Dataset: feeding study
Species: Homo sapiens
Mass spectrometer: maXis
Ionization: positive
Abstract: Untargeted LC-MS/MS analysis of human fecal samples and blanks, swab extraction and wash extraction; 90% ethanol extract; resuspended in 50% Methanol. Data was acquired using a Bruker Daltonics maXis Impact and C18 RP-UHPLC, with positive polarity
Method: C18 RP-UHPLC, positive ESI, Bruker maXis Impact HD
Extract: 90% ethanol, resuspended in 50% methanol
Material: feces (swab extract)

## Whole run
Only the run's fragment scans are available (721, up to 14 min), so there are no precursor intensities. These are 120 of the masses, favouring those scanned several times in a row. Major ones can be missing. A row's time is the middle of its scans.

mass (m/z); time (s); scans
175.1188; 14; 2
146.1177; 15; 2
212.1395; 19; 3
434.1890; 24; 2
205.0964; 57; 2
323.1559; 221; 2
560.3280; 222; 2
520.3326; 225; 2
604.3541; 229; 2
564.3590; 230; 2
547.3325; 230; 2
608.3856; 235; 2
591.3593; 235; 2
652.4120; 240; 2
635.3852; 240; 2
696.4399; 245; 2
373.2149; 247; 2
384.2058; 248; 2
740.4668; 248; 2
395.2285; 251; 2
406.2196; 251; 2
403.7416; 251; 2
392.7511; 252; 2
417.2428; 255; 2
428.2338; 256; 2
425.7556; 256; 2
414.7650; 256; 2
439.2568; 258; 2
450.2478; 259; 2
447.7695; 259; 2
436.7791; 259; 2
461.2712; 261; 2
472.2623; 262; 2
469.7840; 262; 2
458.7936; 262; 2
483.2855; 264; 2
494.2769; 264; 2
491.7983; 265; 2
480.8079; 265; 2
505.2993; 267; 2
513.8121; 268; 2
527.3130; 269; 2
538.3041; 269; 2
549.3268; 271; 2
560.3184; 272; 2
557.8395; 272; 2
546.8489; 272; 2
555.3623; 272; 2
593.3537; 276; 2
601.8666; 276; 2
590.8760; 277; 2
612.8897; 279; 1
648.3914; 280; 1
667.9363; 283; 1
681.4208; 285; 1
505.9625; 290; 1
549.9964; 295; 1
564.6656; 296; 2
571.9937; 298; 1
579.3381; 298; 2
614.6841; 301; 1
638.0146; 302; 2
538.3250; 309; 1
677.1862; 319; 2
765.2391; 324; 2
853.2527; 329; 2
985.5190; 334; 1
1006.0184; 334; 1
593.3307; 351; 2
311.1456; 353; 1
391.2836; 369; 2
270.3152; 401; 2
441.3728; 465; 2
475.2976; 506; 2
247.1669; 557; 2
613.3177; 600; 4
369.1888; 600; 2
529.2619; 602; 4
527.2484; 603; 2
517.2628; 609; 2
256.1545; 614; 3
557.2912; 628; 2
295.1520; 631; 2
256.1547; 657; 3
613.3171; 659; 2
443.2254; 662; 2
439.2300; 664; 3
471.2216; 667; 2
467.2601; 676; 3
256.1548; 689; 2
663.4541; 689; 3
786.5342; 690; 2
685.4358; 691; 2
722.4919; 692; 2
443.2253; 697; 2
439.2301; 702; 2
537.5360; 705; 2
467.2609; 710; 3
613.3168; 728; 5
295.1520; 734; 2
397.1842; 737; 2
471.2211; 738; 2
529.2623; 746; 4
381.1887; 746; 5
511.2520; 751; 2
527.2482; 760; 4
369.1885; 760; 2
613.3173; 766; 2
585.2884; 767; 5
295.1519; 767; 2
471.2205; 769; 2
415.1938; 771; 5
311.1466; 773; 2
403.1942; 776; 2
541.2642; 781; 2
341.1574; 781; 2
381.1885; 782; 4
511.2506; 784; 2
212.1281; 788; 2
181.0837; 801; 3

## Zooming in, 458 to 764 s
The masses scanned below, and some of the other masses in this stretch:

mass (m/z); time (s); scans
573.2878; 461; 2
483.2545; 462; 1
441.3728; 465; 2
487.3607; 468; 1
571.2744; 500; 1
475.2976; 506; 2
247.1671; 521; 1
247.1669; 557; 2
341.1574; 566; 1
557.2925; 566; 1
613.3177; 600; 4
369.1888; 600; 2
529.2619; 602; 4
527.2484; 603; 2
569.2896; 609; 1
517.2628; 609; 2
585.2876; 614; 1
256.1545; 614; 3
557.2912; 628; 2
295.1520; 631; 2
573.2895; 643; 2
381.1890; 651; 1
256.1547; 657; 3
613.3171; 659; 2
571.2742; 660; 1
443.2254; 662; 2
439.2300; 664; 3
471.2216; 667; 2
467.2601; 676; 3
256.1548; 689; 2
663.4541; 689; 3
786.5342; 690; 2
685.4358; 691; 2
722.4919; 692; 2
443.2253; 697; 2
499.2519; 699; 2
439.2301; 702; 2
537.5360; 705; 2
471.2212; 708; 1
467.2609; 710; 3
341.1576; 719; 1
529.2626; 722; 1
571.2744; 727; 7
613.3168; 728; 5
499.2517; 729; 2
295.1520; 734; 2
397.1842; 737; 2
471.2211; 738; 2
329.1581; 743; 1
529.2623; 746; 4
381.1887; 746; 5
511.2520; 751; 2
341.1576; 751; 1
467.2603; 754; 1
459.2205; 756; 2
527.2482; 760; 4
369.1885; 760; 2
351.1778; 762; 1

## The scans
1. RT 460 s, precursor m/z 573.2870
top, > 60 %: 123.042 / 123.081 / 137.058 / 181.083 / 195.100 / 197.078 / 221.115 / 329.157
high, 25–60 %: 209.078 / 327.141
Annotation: Tentative formulas, best first: C26H46NaO12+, score 0.14.

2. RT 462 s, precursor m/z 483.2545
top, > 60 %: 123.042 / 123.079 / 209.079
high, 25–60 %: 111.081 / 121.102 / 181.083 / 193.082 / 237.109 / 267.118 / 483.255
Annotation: By mass alone: 121.102 C9H13+.

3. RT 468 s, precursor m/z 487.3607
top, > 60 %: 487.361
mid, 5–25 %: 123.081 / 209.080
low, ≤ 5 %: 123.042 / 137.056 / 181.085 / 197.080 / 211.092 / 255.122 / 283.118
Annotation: Ion formula probably C25H52NaO7+. This ion alone may not settle the call. Estimated probability 0.67.
Annotated peaks: 487.361: precursor; 123.081: C8H11O+

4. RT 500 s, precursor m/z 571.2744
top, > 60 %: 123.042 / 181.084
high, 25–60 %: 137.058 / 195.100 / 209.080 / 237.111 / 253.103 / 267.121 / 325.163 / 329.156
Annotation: Tentative formulas, best first: C26H44NaO12+, score 0.08.

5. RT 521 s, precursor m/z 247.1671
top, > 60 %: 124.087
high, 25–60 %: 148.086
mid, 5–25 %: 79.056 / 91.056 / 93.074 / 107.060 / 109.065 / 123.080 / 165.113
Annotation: Ion formula probably C12H19N6+. Estimated probability 0.74.
Annotated peaks: 165.113: C8H13N4+ loss of C4H6N2; 148.086: C8H10N3+ loss of C4H9N3; 124.087: C6H10N3+; 123.080: C6H9N3+•; 107.060: C6H7N2+

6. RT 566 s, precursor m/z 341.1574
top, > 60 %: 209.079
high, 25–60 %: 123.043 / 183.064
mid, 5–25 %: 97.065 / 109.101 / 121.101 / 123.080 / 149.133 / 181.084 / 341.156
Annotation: Ion C15H26NaO7+, likely [M+Na]+ of C15H26O7; structure open. A better scan would help confirm this. Estimated probability 0.74.
Annotated peaks: 341.156: precursor; 209.079: C9H14NaO4+; 183.064: C7H12NaO4+; 181.084: C8H14NaO3+; 149.133: C11H17+; 123.080: C8H11O+; 123.043: C5H8NaO2+; 121.101: C9H13+; 109.101: C8H13+; 97.065: C6H9O+

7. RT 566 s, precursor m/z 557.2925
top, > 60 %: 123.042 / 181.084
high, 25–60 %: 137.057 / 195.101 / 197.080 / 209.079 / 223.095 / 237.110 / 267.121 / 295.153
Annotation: Tentative formulas, best first: C26H46NaO11+, score 0.15.

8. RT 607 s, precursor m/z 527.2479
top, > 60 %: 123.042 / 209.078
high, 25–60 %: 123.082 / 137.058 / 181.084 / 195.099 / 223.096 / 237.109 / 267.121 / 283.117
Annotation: Not annotated.

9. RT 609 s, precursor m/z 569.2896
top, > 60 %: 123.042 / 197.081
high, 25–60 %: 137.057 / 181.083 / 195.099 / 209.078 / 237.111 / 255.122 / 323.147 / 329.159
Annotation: Unknown.

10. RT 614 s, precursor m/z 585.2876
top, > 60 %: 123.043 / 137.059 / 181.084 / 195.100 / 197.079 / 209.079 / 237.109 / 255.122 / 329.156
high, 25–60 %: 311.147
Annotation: Tentative formulas, best first: C27H46NaO12+, score 0.14.

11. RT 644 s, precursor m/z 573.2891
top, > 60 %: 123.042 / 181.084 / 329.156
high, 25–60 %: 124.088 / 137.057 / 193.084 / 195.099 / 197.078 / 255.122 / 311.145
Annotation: Tentative formulas, best first: C26H46NaO12+, score 0.12.

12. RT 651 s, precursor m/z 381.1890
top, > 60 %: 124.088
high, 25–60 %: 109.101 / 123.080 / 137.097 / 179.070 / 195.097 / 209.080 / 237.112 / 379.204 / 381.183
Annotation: Ion formula probably C18H30NaO7+. This spectrum alone may not be enough to confirm it. Estimated probability 0.61.
Annotated peaks: 137.097: C9H13O+; 123.080: C8H11O+; 109.101: C8H13+

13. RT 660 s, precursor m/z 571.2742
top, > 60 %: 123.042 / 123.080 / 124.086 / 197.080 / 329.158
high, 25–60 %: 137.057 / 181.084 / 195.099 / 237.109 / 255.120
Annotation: Unknown.

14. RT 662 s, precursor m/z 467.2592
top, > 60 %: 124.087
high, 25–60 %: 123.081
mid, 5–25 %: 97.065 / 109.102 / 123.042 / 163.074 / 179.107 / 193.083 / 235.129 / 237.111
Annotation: By mass alone: 109.102 C8H13+.

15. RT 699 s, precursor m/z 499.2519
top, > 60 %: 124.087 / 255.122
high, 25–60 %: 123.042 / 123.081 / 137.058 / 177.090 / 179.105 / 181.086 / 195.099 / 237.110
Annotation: Ion formula probably C23H40NaO10+. Estimated probability 0.56.
Annotated peaks: 237.110: C11H18NaO4+; 195.099: C9H16NaO3+; 181.086: C10H13O3+; 179.105: C9H16NaO2+; 177.090: C9H14NaO2+; 137.058: C6H10NaO2+; 123.081: C8H11O+; 123.042: C5H8NaO2+

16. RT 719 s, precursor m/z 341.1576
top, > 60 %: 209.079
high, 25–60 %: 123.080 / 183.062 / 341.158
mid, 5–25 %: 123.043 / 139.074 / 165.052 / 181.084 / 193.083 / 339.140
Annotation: Ion formula probably C15H26NaO7+. This spectrum alone may not be enough to confirm it. Estimated probability 0.65.
Annotated peaks: 341.158: precursor; 209.079: C9H14NaO4+; 193.083: C9H14NaO3+; 183.062: C7H12NaO4+; 181.084: C8H14NaO3+; 165.052: C7H10NaO3+; 139.074: C6H12NaO2+; 123.080: C8H11O+; 123.043: C5H8NaO2+

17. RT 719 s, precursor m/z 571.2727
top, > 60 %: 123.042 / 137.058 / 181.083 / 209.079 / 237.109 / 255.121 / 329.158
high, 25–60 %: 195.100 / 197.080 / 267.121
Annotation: Tentative formulas, best first: C26H44NaO12+, score 0.14.

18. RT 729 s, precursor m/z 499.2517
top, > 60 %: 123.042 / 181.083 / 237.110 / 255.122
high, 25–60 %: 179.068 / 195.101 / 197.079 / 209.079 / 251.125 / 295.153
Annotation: Tentative formulas, best first: C23H40NaO10+, score 0.16.

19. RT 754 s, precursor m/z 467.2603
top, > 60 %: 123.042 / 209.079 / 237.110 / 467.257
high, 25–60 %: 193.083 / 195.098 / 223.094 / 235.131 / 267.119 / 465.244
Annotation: No confident match or formula.

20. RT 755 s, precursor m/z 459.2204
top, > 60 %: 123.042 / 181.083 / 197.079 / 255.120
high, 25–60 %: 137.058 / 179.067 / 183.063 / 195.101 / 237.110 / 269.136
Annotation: Tentative formulas, best first: C20H36NaO10+, score 0.14.

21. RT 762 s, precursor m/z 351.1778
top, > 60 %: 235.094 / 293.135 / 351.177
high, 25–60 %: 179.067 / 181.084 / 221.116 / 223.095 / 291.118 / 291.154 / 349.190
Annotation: Ion C17H28NaO6+, likely [M+Na]+ of C17H28O6; structure open. Estimated probability 0.80.
Annotated peaks: 351.177: precursor; 293.135: C14H22NaO5+ loss of C3H6O; 235.094: C11H16NaO4+; 223.095: C10H16NaO4+; 181.084: C8H14NaO3+; 179.067: C8H12NaO3+

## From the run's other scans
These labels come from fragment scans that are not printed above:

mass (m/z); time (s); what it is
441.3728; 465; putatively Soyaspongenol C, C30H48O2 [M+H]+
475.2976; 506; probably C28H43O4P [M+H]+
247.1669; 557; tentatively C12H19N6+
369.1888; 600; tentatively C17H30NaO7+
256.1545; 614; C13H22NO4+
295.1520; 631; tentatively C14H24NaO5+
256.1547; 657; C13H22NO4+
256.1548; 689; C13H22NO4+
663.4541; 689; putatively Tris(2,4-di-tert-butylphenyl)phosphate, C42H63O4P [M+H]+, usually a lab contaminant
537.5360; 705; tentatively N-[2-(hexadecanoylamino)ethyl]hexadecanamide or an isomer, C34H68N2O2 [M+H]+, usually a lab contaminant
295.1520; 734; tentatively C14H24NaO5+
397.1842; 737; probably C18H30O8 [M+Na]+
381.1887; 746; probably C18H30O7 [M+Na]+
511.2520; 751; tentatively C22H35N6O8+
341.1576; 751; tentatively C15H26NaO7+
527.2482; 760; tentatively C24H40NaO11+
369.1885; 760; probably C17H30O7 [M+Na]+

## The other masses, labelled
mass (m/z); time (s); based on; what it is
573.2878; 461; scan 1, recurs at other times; unlabelled (perhaps background, or a peak's tail)
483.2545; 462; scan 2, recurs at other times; unlabelled (perhaps background, or a peak's tail)
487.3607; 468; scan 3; tentatively C25H52NaO7+
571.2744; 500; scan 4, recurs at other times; unlabelled (perhaps background, or a peak's tail)
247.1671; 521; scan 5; tentatively C12H19N6+
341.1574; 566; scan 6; probably C15H26O7 [M+Na]+
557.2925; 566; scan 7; unlabelled
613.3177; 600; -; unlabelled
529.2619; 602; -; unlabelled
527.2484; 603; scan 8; unlabelled
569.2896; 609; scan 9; unlabelled
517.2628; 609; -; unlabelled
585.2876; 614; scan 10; unlabelled
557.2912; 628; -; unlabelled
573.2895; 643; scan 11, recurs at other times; unlabelled (perhaps background, or a peak's tail)
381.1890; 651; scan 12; tentatively C18H30NaO7+
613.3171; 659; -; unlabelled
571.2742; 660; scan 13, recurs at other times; unlabelled (perhaps background, or a peak's tail)
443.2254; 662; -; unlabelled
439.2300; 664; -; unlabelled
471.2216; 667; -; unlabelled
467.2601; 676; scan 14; unlabelled
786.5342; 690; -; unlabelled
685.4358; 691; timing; probably [M+Na]+ of the molecule that gives 663.4541 (putatively Tris(2,4-di-tert-butylphenyl)phosphate), usually a lab contaminant
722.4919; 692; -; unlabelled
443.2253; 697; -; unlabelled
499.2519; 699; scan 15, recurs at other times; tentatively C23H40NaO10+ (perhaps background, or a peak's tail)
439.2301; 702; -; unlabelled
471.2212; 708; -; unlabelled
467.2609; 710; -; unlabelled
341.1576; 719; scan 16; tentatively C15H26NaO7+
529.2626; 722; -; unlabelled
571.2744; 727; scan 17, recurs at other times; unlabelled (perhaps background, or a peak's tail)
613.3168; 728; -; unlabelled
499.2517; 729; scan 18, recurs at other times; unlabelled (perhaps background, or a peak's tail)
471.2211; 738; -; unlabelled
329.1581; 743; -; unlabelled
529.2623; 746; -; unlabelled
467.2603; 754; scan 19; unlabelled
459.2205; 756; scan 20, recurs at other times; unlabelled (perhaps background, or a peak's tail)
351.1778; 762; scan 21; probably C17H28O6 [M+Na]+

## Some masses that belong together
- At 689 s, 2 masses probably come from one molecule, putatively Tris(2,4-di-tert-butylphenyl)phosphate (C42H63O4P), usually a lab contaminant: 663.4541 [M+H]+ and 685.4358 [M+Na]+.